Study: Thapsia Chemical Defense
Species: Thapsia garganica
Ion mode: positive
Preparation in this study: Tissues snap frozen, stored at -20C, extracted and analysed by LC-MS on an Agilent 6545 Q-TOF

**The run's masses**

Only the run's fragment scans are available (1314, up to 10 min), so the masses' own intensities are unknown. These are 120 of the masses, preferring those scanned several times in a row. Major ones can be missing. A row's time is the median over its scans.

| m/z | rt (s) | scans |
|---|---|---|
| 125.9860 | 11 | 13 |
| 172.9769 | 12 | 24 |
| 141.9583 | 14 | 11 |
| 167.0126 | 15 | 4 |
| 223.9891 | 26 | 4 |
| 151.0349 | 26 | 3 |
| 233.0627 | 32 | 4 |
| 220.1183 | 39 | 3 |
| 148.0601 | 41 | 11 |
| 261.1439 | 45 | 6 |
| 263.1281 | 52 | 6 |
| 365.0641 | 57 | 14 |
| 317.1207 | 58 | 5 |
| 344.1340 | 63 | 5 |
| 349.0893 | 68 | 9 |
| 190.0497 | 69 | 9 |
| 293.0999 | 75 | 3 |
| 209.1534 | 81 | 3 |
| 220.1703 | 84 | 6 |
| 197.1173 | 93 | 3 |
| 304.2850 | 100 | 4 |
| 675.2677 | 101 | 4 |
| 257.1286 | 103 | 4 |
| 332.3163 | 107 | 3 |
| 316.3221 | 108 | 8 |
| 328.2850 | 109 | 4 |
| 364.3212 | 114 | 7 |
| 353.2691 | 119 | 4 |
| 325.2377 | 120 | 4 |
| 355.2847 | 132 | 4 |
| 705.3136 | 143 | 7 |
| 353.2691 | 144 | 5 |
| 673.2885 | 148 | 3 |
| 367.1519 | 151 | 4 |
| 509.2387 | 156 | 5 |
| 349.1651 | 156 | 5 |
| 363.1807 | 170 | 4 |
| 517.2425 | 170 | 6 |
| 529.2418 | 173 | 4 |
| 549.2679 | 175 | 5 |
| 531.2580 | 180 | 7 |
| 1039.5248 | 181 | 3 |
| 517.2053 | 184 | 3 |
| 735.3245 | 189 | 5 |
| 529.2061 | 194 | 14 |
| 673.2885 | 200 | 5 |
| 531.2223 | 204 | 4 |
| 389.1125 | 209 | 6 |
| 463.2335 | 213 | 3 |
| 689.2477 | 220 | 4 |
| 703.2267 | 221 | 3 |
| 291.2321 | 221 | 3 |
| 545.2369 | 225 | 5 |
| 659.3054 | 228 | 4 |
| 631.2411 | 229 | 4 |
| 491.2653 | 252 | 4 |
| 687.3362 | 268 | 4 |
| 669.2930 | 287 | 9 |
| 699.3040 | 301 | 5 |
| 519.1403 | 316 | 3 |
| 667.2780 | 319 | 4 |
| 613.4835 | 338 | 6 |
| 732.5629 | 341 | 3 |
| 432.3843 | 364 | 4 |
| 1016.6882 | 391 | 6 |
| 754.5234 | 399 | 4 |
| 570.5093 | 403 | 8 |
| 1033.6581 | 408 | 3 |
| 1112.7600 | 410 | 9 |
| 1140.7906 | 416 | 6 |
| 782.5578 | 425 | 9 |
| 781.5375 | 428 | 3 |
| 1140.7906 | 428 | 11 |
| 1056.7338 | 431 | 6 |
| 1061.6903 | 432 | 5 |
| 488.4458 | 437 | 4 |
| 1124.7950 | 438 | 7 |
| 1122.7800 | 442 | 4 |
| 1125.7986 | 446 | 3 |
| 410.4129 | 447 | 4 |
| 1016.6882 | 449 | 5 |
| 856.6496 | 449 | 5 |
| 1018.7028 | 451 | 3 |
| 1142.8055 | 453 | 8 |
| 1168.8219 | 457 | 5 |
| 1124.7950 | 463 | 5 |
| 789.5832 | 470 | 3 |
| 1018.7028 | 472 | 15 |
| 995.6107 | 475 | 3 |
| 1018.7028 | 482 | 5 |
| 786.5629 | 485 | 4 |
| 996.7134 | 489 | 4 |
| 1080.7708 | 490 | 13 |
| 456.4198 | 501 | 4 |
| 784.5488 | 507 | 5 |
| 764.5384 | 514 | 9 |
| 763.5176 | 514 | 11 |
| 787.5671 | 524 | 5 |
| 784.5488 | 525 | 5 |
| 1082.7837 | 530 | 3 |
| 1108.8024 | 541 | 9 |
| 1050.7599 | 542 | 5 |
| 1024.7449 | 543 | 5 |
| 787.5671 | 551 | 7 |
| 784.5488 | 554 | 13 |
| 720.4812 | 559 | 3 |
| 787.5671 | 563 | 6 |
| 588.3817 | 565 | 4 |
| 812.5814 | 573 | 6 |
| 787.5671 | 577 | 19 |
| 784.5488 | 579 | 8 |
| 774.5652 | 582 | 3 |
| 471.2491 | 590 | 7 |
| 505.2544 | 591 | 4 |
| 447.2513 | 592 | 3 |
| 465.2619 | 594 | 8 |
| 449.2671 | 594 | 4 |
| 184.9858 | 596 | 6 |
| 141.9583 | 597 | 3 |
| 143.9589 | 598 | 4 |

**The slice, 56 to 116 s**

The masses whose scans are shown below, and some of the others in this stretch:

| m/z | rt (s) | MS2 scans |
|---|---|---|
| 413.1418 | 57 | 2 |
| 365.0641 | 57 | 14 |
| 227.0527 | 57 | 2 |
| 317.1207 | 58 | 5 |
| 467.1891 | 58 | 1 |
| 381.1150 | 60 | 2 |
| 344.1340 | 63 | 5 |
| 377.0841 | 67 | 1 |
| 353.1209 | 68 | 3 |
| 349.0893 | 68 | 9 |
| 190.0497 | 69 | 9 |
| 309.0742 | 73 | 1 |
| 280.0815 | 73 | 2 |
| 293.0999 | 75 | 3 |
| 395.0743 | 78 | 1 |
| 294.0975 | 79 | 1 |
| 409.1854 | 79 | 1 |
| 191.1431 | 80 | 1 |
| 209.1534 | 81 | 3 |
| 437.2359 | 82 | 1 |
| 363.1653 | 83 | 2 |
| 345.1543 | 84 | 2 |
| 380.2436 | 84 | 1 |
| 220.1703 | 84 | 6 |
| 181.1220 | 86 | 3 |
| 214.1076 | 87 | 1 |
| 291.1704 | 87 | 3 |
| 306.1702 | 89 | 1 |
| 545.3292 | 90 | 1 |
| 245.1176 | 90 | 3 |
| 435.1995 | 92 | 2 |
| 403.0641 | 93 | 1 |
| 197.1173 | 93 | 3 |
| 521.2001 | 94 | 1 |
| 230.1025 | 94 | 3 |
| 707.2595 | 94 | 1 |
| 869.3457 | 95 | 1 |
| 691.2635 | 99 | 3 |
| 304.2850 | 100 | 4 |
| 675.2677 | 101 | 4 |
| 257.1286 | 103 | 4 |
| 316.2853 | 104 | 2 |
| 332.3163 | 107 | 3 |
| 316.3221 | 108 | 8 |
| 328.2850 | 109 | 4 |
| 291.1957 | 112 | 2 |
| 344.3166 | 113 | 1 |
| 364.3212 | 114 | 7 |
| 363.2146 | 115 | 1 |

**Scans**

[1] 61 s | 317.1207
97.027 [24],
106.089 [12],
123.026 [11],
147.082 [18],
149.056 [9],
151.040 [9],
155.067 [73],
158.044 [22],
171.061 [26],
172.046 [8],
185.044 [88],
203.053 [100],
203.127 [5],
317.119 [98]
Ion C12H22NaO8+, likely [M+Na]+ of C12H22O8; structure open. Estimated probability 0.93.
Peak formulas, by exact mass: 97.027: C3H6NaO2+ | 149.056: C7H10NaO2+ | 151.040: C8H7O3+ | 155.067: C6H12NaO3+ | 171.061: C6H12NaO4+ | 203.127: C10H19O4+ | 317.119: C12H22NaO8+ precursor

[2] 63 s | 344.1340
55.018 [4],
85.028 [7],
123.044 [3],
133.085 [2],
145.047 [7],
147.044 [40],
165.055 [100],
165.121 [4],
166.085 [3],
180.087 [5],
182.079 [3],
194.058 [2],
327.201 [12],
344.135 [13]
Ion C15H22NO8+, likely [M+NH4]+ of C15H18O8; structure open. Estimated probability 0.96.
Peak formulas, by exact mass: 85.028: C4H5O2+ | 147.044: C9H7O2+ | 165.055: C9H9O3+ | 180.087: C6H14NO5+ | 344.135: C15H22NO8+ precursor

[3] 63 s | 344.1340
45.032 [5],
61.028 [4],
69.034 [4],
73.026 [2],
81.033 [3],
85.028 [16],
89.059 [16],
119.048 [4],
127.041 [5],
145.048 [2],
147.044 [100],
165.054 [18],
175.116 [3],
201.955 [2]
Ion C15H22NO8+, likely [M+NH4]+ of C15H18O8; structure open. Estimated probability 0.94.
Structure candidates for C15H18O8 [M+NH4]+, most likely first: Coumaroyl Hexoside, O=C(C=Cc1ccc(O)cc1)OC1OC(CO)C(O)C(O)C1O 0.05 | O=C(O)C=Cc1ccccc1OC1OC(CO)C(O)C(O)C1O 0.04 | O=C(C=Cc1ccccc1O)OC1OC(CO)C(O)C(O)C1O 0.04 | something else 0.87
Peak formulas, by exact mass: 61.028: C2H5O2+ | 85.028: C4H5O2+ | 89.059: C4H9O2+ | 119.048: C8H7O+ | 147.044: C9H7O2+ | 165.054: C9H9O3+

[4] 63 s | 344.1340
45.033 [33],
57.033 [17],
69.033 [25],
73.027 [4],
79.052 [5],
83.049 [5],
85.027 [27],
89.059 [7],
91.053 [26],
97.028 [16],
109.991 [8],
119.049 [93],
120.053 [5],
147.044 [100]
Ion C15H22NO8+, likely [M+NH4]+ of C15H18O8; structure open. Estimated probability 0.95. Likely class: Organooxygen compounds.
Peak formulas, by exact mass: 45.033: C2H5O+ | 57.033: C3H5O+ | 69.033: C4H5O+ | 83.049: C5H7O+ | 85.027: C4H5O2+ | 89.059: C4H9O2+ | 97.028: C5H5O2+ | 119.049: C8H7O+ | 147.044: C9H7O2+

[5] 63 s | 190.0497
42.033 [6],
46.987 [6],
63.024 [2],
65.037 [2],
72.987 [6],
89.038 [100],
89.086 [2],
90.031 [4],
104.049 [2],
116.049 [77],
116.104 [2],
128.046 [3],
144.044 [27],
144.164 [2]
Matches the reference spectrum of Kynurenic acid. Formula C10H7NO3, ion [M+H]+, structure c1c(C(=O)O)[nH]c2ccccc2c1=O. Stereochemistry is not determined.
Peak formulas, by exact mass: 89.038: C7H5+ | 116.049: C8H6N+ | 144.044: C9H6NO+

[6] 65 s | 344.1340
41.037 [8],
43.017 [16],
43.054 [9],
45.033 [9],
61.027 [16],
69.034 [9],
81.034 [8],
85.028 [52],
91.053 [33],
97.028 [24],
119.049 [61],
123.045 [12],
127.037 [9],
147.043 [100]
Ion C15H22NO8+, likely [M+NH4]+ of C15H18O8; structure open. Estimated probability 0.95. Likely class: Organooxygen compounds.
Peak formulas, by exact mass: 41.037: C3H5+ | 43.017: C2H3O+ | 43.054: C3H7+ | 45.033: C2H5O+ | 61.027: C2H5O2+ | 69.034: C4H5O+ | 81.034: C5H5O+ | 85.028: C4H5O2+ | 91.053: C7H7+ | 97.028: C5H5O2+ | 119.049: C8H7O+ | 147.043: C9H7O2+

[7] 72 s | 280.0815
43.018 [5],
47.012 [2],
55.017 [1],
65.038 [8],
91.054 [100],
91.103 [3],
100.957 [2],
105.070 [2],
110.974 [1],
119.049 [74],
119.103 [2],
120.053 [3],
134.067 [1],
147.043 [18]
Composition C13H14NO6+; not identified further. Estimated probability 0.99. Likely class: Carboxylic acids and derivatives.
Peak formulas, by exact mass: 43.018: C2H3O+ | 65.038: C5H5+ | 91.054: C7H7+ | 119.049: C8H7O+ | 147.043: C9H7O2+

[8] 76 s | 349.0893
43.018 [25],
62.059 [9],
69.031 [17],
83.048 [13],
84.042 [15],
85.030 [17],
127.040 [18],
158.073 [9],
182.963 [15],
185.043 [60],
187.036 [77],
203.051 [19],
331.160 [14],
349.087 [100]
Ion C15H18NaO8+, likely [M+Na]+ of C15H18O8; structure open. Estimated probability 0.90.
Structure candidates for C15H18O8 [M+Na]+, most likely first: O=C(O)C=Cc1ccccc1OC1OC(CO)C(O)C(O)C1O 0.26 | Coumaroyl Hexoside, O=C(C=Cc1ccc(O)cc1)OC1OC(CO)C(O)C(O)C1O 0.04 | O=CC=Cc1ccc(O)c(OC2OC(CO)C(O)C(O)C2O)c1 0.03 | something else 0.67
Peak formulas, by exact mass: 43.018: C2H3O+ | 69.031: C2H6NaO+ | 83.048: C3H8NaO+ | 158.073: C11H10O+• | 187.036: C9H8NaO3+ | 203.051: C6H12NaO6+ | 349.087: C15H18NaO8+ precursor

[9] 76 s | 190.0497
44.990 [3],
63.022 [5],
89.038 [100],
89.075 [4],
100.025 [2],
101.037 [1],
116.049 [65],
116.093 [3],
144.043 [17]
Kynurenic acid, C10H7NO3, [M+H]+, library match (level 2). SMILES O=C(O)c1cc(=O)c2ccccc2[nH]1.
Peak formulas, by exact mass: 63.022: C5H3+ | 89.038: C7H5+ | 116.049: C8H6N+ | 144.043: C9H6NO+

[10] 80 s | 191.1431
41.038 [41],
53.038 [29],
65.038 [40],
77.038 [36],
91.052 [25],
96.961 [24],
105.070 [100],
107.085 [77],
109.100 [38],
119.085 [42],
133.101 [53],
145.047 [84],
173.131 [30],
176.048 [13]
Ion C13H19O+, likely [M+H]+ of C13H18O; structure open. Estimated probability 1.00.
Structure candidates for C13H18O [M+H]+, most likely first: 3-(4-Isopropylphenyl)isobutyraldehyde, CC(C=O)Cc1ccc(C(C)C)cc1 0.17 | something else 0.83
Peak formulas, by exact mass: 41.038: C3H5+ | 53.038: C4H5+ | 65.038: C5H5+ | 77.038: C6H5+ | 105.070: C8H9+ | 107.085: C8H11+ | 109.100: C8H13+ | 119.085: C9H11+ | 133.101: C10H13+ | 173.131: C13H17+

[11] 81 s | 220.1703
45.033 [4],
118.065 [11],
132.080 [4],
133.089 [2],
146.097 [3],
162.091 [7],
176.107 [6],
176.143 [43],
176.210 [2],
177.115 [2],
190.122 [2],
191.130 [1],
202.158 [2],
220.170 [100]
Ion C14H22NO+, likely [M+H]+ of C14H21NO; structure open. Estimated probability 0.98.
Structure candidates for C14H21NO [M+H]+, most likely first: 4-(4-butylphenyl)morpholine, CCCCc1ccc(N2CCOCC2)cc1 0.14 | 4-[4-(2-methylpropyl)phenyl]morpholine, CC(C)Cc1ccc(N2CCOCC2)cc1 0.05 | 4-[3-(2-methylpropyl)phenyl]morpholine, CC(C)Cc1cccc(N2CCOCC2)c1 0.04 | something else 0.77
Peak formulas, by exact mass: 45.033: C2H5O+ | 118.065: C8H8N+ | 132.080: C9H10N+ | 146.097: C10H12N+ | 162.091: C10H12NO+ | 176.107: C11H14NO+ | 176.143: C12H18N+ | 190.122: C12H16NO+ | 220.170: C14H22NO+ precursor

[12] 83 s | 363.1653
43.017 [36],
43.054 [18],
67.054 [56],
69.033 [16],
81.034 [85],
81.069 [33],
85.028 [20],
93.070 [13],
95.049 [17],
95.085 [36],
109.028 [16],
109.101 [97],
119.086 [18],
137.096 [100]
Ion C16H27O9+, likely [M+H]+ of C16H26O9; structure open. Estimated probability 0.95.
Peak formulas, by exact mass: 43.017: C2H3O+ | 43.054: C3H7+ | 67.054: C5H7+ | 69.033: C4H5O+ | 81.034: C5H5O+ | 81.069: C6H9+ | 85.028: C4H5O2+ | 93.070: C7H9+ | 95.049: C6H7O+ | 95.085: C7H11+ | 109.028: C6H5O2+ | 109.101: C8H13+ | 137.096: C9H13O+

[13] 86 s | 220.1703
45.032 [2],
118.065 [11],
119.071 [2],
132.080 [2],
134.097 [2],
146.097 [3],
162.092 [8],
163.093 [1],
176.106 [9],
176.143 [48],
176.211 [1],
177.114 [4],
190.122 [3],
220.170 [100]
Ion C14H22NO+, likely [M+H]+ of C14H21NO; structure open. Estimated probability 0.97.
Structure candidates for C14H21NO [M+H]+, most likely first: 4-(4-butylphenyl)morpholine, CCCCc1ccc(N2CCOCC2)cc1 0.14 | 4-[4-(2-methylpropyl)phenyl]morpholine, CC(C)Cc1ccc(N2CCOCC2)cc1 0.05 | 4-[3-(2-methylpropyl)phenyl]morpholine, CC(C)Cc1cccc(N2CCOCC2)c1 0.04 | something else 0.77
Peak formulas, by exact mass: 45.032: C2H5O+ | 118.065: C8H8N+ | 132.080: C9H10N+ | 146.097: C10H12N+ | 162.092: C10H12NO+ | 176.106: C11H14NO+ | 176.143: C12H18N+ | 190.122: C12H16NO+ | 220.170: C14H22NO+ precursor

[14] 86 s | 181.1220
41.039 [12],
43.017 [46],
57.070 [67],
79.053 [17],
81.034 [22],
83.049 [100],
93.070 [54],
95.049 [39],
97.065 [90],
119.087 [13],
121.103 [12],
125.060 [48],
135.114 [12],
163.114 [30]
Composition C11H17O2+; not identified further. Estimated probability 0.99.
Peak formulas, by exact mass: 41.039: C3H5+ | 43.017: C2H3O+ | 57.070: C4H9+ | 79.053: C6H7+ | 81.034: C5H5O+ | 83.049: C5H7O+ | 93.070: C7H9+ | 95.049: C6H7O+ | 97.065: C6H9O+ | 125.060: C7H9O2+

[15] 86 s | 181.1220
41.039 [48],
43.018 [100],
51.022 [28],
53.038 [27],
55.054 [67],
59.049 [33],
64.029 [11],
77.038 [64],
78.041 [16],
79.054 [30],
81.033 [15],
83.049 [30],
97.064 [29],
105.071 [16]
Ion C11H17O2+, likely [M+H]+ of C11H16O2; structure open. Estimated probability 0.91.
Peak formulas, by exact mass: 41.039: C3H5+ | 43.018: C2H3O+ | 51.022: C4H3+ | 53.038: C4H5+ | 55.054: C4H7+ | 59.049: C3H7O+ | 64.029: C5H4+• | 77.038: C6H5+ | 79.054: C6H7+ | 81.033: C5H5O+ | 83.049: C5H7O+ | 97.064: C6H9O+

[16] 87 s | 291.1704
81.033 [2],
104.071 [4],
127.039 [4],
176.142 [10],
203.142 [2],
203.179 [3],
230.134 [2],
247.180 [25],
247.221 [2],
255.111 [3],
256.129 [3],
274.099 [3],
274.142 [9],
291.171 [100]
Ion C16H23N2O3+, likely [M+H]+ of C16H22N2O3; structure open. Estimated probability 0.84.
Peak formulas, by exact mass: 81.033: C5H5O+ | 104.071: C4H10NO2+ | 127.039: C6H7O3+ | 176.142: C12H18N+ | 203.142: C14H19O+ | 203.179: C15H23+ | 247.180: C15H23N2O+ | 274.142: C16H20NO3+ | 291.171: C16H23N2O3+ precursor

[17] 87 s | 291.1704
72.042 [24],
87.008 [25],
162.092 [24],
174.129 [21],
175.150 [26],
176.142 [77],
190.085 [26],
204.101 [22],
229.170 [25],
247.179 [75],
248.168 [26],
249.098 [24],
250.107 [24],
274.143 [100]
Ion C16H23N2O3+, likely [M+H]+ of C16H22N2O3; structure open. Estimated probability 0.90.
Peak formulas, by exact mass: 87.008: C3H3O3+ | 162.092: C10H12NO+ | 176.142: C12H18N+ | 190.085: C11H12NO2+ | 204.101: C12H14NO2+ | 229.170: C15H21N2+ | 247.179: C15H23N2O+ | 274.143: C16H20NO3+

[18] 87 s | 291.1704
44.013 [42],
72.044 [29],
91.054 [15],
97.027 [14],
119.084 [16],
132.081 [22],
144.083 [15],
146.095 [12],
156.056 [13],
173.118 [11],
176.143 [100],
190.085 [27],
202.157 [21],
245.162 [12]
Ion C16H23N2O3+, likely [M+H]+ of C16H22N2O3; structure open. Estimated probability 0.83.
Structure candidates for C16H22N2O3 [M+H]+, most likely first: CC(C)(C)OC(=O)CN1C(=O)C(N)CCc2ccccc21 0.21 | something else 0.79
Peak formulas, by exact mass: 44.013: CH2NO+ | 72.044: C3H6NO+ | 91.054: C7H7+ | 119.084: C9H11+ | 132.081: C9H10N+ | 146.095: C10H12N+ | 156.056: C11H8O+• | 173.118: C12H15N+• | 176.143: C12H18N+ | 190.085: C11H12NO2+

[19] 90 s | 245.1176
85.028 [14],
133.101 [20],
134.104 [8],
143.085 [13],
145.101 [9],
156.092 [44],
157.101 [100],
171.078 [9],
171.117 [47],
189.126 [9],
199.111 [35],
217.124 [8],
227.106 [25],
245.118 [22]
Composition C15H17O3+; not identified further. Estimated probability 1.00.
Peak formulas, by exact mass: 85.028: C4H5O2+ | 133.101: C10H13+ | 143.085: C11H11+ | 145.101: C11H13+ | 156.092: C12H12+• | 157.101: C12H13+ | 171.117: C13H15+ | 189.126: C13H17O+ | 199.111: C14H15O+ | 227.106: C15H15O2+ | 245.118: C15H17O3+ precursor

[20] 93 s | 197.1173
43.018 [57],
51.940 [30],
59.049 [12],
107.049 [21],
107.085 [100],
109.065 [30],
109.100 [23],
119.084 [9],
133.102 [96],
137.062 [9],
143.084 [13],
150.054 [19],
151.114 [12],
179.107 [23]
Composition C11H17O3+; not identified further. Estimated probability 1.00.
Peak formulas, by exact mass: 43.018: C2H3O+ | 59.049: C3H7O+ | 107.049: C7H7O+ | 107.085: C8H11+ | 109.065: C7H9O+ | 109.100: C8H13+ | 119.084: C9H11+ | 133.102: C10H13+ | 143.084: C11H11+ | 179.107: C11H15O2+

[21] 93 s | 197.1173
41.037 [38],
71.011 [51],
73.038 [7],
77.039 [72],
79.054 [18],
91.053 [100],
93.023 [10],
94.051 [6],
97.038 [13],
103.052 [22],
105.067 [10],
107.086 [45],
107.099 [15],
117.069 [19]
Ion C11H17O3+, likely [M+H]+ of C11H16O3; structure open. Estimated probability 0.90.
Peak formulas, by exact mass: 41.037: C3H5+ | 77.039: C6H5+ | 79.054: C6H7+ | 91.053: C7H7+ | 107.086: C8H11+ | 117.069: C9H9+

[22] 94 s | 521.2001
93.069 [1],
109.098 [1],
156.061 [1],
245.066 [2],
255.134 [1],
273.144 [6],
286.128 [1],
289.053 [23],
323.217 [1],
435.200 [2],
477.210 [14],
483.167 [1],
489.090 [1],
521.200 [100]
Ion C24H34NaO11+, likely [M+Na]+ of C24H34O11; structure open. Estimated probability 0.94.
Peak formulas, by exact mass: 93.069: C7H9+ | 245.066: C10H13O7+ | 255.134: C15H20NaO2+ | 273.144: C15H22NaO3+ | 477.210: C23H34NaO9+ | 521.200: C24H34NaO11+ precursor

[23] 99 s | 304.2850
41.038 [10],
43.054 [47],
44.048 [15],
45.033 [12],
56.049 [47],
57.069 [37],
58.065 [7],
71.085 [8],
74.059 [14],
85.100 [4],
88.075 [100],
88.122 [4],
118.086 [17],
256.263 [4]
Composition C17H38NO3+; not identified further. Estimated probability 0.98.
Structure candidates, most likely first: dodecyl-bis(2-hydroxyethyl)-(hydroxymethyl)azanium, CCCCCCCCCCCC[N+](CO)(CCO)CCO as [M]+ 0.18 | N,N-bis(2-hydroxyethyl)tridecan-1-amine oxide, CCCCCCCCCCCCC[N+]([O-])(CCO)CCO as [M+H]+ 0.05 | CCCCCCCCCCCCO[N+](C)(CCO)CCO as [M]+ (in silico) 0.04 | something else 0.73
Peak formulas, by exact mass: 41.038: C3H5+ | 43.054: C3H7+ | 44.048: C2H6N+ | 45.033: C2H5O+ | 56.049: C3H6N+ | 57.069: C4H9+ | 58.065: C3H8N+ | 71.085: C5H11+ | 74.059: C3H8NO+ | 88.075: C4H10NO+ | 118.086: C5H12NO2+ | 256.263: C16H34NO+

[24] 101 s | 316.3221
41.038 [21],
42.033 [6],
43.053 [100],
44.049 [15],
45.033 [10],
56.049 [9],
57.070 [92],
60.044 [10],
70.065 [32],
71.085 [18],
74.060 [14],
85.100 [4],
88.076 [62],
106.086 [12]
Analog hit: 2,2'-(Tetradecylimino)diethanol | CCCCCCCCCCCCCCN(CCO)CCO | [M+H]+ | delta +14.0157 | +CH2. (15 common, 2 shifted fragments) Ion C19H42NO2+, neutral C19H41NO2. Likely change: one more CH2 (methylated form or homolog).
Peak formulas, by exact mass: 41.038: C3H5+ | 42.033: C2H4N+ | 43.053: C3H7+ | 44.049: C2H6N+ | 45.033: C2H5O+ | 56.049: C3H6N+ | 57.070: C4H9+ | 60.044: C2H6NO+ | 70.065: C4H8N+ | 71.085: C5H11+ | 74.060: C3H8NO+ | 85.100: C6H13+ | 88.076: C4H10NO+ | 106.086: C4H12NO2+

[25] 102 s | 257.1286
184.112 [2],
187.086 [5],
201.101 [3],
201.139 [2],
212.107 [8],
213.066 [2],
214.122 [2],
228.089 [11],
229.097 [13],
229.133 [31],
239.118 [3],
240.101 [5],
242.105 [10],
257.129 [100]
Composition C15H17N2O2+; not identified further. Estimated probability 1.00.
Peak formulas, by exact mass: 184.112: C13H14N+ | 187.086: C11H11N2O+ | 201.101: C12H13N2O+ | 201.139: C13H17N2+ | 212.107: C14H14NO+ | 213.066: C12H9N2O2+ | 214.122: C14H16NO+ | 228.089: C13H12N2O2+• | 229.097: C13H13N2O2+ | 229.133: C14H17N2O+ | 239.118: C15H15N2O+ | 240.101: C15H14NO2+ | 242.105: C14H14N2O2+• | 257.129: C15H17N2O2+ precursor

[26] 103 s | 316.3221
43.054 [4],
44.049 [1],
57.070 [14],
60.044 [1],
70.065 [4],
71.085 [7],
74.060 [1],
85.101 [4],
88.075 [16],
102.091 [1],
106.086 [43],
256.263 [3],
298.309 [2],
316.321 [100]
Composition C19H42NO2+; not identified further. Estimated probability 1.00.
Peak formulas, by exact mass: 43.054: C3H7+ | 57.070: C4H9+ | 71.085: C5H11+ | 85.101: C6H13+ | 256.263: C16H34NO+ | 298.309: C19H40NO+ | 316.321: C19H42NO2+ precursor

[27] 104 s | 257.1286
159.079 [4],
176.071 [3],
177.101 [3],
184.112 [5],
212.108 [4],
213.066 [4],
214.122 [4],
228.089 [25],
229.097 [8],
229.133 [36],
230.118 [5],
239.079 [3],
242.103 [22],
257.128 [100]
Composition C15H17N2O2+; not identified further. Estimated probability 1.00.
Peak formulas, by exact mass: 159.079: C11H11O+ | 176.071: C10H10NO2+ | 177.101: C10H13N2O+ | 184.112: C13H14N+ | 212.108: C14H14NO+ | 213.066: C12H9N2O2+ | 214.122: C14H16NO+ | 228.089: C13H12N2O2+• | 229.097: C13H13N2O2+ | 229.133: C14H17N2O+ | 230.118: C14H16NO2+ | 242.103: C14H14N2O2+• | 257.128: C15H17N2O2+ precursor

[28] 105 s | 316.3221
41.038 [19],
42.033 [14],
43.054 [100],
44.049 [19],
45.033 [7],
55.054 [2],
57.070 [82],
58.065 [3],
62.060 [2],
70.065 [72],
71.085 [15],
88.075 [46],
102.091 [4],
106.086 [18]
Ion C19H42NO2+, likely [M+H]+ of C19H41NO2; structure open. Estimated probability 0.94.
Structure candidates for C19H41NO2 [M+H]+, most likely first: 2-[2-hydroxyethyl(pentadecyl)amino]ethanol, CCCCCCCCCCCCCCCN(CCO)CCO 0.44 | 2-[2-hydroxyethyl(13-methyltetradecyl)amino]ethanol, CC(C)CCCCCCCCCCCCN(CCO)CCO 0.04 | something else 0.52
Peak formulas, by exact mass: 41.038: C3H5+ | 42.033: C2H4N+ | 43.054: C3H7+ | 44.049: C2H6N+ | 45.033: C2H5O+ | 57.070: C4H9+ | 70.065: C4H8N+ | 71.085: C5H11+ | 88.075: C4H10NO+ | 106.086: C4H12NO2+

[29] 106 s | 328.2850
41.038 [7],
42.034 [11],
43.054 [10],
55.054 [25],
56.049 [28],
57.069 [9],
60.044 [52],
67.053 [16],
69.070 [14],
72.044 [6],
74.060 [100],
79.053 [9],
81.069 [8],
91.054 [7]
Ion C19H38NO3+, likely [M+H]+ of C19H37NO3; structure open. Estimated probability 0.96.
Peak formulas, by exact mass: 41.038: C3H5+ | 42.034: C2H4N+ | 43.054: C3H7+ | 55.054: C4H7+ | 56.049: C3H6N+ | 57.069: C4H9+ | 60.044: C2H6NO+ | 67.053: C5H7+ | 69.070: C5H9+ | 72.044: C3H6NO+ | 74.060: C3H8NO+ | 79.053: C6H7+ | 81.069: C6H9+ | 91.054: C7H7+

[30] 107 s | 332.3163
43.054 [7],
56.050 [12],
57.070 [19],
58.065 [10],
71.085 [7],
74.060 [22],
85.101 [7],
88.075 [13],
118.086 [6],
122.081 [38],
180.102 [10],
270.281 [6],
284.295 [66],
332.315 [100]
Composition C19H42NO3+; not identified further. Estimated probability 0.97.
Structure candidates for C19H42NO3 [M]+, most likely first: CCCCCCCCCCCCCCC[N+](O)(CCO)CCO (in silico) 0.14 | something else 0.86
Peak formulas, by exact mass: 43.054: C3H7+ | 56.050: C3H6N+ | 57.070: C4H9+ | 58.065: C3H8N+ | 71.085: C5H11+ | 74.060: C3H8NO+ | 85.101: C6H13+ | 88.075: C4H10NO+ | 118.086: C5H12NO2+ | 122.081: C4H12NO3+ | 284.295: C18H38NO+ | 332.315: C19H42NO3+ precursor

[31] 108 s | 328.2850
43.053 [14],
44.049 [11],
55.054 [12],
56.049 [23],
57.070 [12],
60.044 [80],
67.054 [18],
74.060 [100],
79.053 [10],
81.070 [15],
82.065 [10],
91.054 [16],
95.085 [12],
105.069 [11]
Ion C19H38NO3+, likely [M+H]+ of C19H37NO3; structure open. Estimated probability 0.97.
Peak formulas, by exact mass: 43.053: C3H7+ | 44.049: C2H6N+ | 55.054: C4H7+ | 56.049: C3H6N+ | 57.070: C4H9+ | 60.044: C2H6NO+ | 67.054: C5H7+ | 74.060: C3H8NO+ | 79.053: C6H7+ | 81.070: C6H9+ | 82.065: C5H8N+ | 91.054: C7H7+ | 95.085: C7H11+ | 105.069: C8H9+

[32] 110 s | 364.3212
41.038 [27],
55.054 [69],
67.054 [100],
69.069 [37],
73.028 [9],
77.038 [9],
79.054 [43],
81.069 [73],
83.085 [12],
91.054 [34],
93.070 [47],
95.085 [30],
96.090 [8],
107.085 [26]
Ion C23H42NO2+, likely [M]+ of C23H42NO2; structure open. Estimated probability 0.92.
Peak formulas, by exact mass: 41.038: C3H5+ | 55.054: C4H7+ | 67.054: C5H7+ | 69.069: C5H9+ | 73.028: C3H5O2+ | 77.038: C6H5+ | 79.054: C6H7+ | 81.069: C6H9+ | 83.085: C6H11+ | 91.054: C7H7+ | 93.070: C7H9+ | 95.085: C7H11+ | 107.085: C8H11+

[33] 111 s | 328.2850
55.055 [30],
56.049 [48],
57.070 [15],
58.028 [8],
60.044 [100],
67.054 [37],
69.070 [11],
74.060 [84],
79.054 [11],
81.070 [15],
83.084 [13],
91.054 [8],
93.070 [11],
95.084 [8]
Ion C19H38NO3+, likely [M+H]+ of C19H37NO3; structure open. Estimated probability 0.94.
Peak formulas, by exact mass: 55.055: C4H7+ | 56.049: C3H6N+ | 57.070: C4H9+ | 58.028: C2H4NO+ | 60.044: C2H6NO+ | 67.054: C5H7+ | 69.070: C5H9+ | 74.060: C3H8NO+ | 79.054: C6H7+ | 81.070: C6H9+ | 83.084: C6H11+ | 91.054: C7H7+ | 93.070: C7H9+

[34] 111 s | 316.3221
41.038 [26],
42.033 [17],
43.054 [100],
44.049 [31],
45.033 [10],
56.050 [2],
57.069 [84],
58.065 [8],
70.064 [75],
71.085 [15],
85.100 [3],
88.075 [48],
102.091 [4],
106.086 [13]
Ion C19H42NO2+, likely [M+H]+ of C19H41NO2; structure open. Estimated probability 0.94.
Structure candidates for C19H41NO2 [M+H]+, most likely first: 2-[2-hydroxyethyl(pentadecyl)amino]ethanol, CCCCCCCCCCCCCCCN(CCO)CCO 0.44 | 2-[2-hydroxyethyl(13-methyltetradecyl)amino]ethanol, CC(C)CCCCCCCCCCCCN(CCO)CCO 0.04 | something else 0.52
Peak formulas, by exact mass: 41.038: C3H5+ | 42.033: C2H4N+ | 43.054: C3H7+ | 44.049: C2H6N+ | 45.033: C2H5O+ | 57.069: C4H9+ | 58.065: C3H8N+ | 70.064: C4H8N+ | 71.085: C5H11+ | 88.075: C4H10NO+ | 102.091: C5H12NO+ | 106.086: C4H12NO2+

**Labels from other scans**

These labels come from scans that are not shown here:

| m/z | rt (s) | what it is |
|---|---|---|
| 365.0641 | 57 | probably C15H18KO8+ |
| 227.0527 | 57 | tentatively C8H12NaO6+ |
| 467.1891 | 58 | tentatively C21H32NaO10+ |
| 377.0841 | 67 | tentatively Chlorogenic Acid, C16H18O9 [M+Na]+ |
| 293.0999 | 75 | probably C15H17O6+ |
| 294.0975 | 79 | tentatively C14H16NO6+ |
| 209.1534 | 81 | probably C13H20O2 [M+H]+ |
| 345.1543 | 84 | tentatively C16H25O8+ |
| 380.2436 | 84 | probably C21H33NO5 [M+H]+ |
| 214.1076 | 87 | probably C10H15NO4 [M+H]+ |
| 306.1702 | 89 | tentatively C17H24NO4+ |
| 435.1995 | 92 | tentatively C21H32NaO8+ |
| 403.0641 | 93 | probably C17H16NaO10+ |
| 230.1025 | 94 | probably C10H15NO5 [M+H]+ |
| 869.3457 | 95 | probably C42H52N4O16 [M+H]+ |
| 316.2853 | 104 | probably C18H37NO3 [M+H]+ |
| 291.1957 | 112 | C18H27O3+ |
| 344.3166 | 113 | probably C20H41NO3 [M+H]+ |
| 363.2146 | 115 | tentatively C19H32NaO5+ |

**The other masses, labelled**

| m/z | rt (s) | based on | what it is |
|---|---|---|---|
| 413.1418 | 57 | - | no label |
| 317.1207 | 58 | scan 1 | probably C12H22O8 [M+Na]+ |
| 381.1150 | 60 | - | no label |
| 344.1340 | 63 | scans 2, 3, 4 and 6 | probably C15H18O8 [M+NH4]+ |
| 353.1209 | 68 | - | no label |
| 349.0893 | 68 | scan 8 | probably C15H18O8 [M+Na]+ |
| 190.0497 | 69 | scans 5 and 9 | putatively Kynurenic acid, C10H7NO3 [M+H]+ |
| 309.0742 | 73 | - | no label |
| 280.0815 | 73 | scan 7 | C13H14NO6+ |
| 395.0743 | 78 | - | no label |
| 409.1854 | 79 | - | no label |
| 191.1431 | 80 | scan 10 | probably C13H18O [M+H]+ |
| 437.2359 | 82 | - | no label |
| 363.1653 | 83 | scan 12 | probably C16H26O9 [M+H]+ |
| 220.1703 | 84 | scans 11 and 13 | probably C14H21NO [M+H]+ |
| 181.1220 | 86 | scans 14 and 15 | probably C11H16O2 [M+H]+ |
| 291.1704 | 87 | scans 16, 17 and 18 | probably C16H22N2O3 [M+H]+ |
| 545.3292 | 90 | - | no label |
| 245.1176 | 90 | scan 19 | C15H17O3+ |
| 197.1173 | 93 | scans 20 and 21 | probably C11H16O3 [M+H]+ |
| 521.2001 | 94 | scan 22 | probably C24H34O11 [M+Na]+ |
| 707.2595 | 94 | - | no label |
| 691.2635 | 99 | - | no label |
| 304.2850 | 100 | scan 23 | C17H38NO3+ |
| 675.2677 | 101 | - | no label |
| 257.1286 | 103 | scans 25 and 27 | C15H17N2O2+ |
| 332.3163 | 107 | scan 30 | C19H42NO3+ |
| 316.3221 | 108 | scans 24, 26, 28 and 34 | probably C19H41NO2 [M+H]+ |
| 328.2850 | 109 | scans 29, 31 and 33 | probably C19H37NO3 [M+H]+ |
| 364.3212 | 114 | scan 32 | probably C23H42NO2 [M]+ |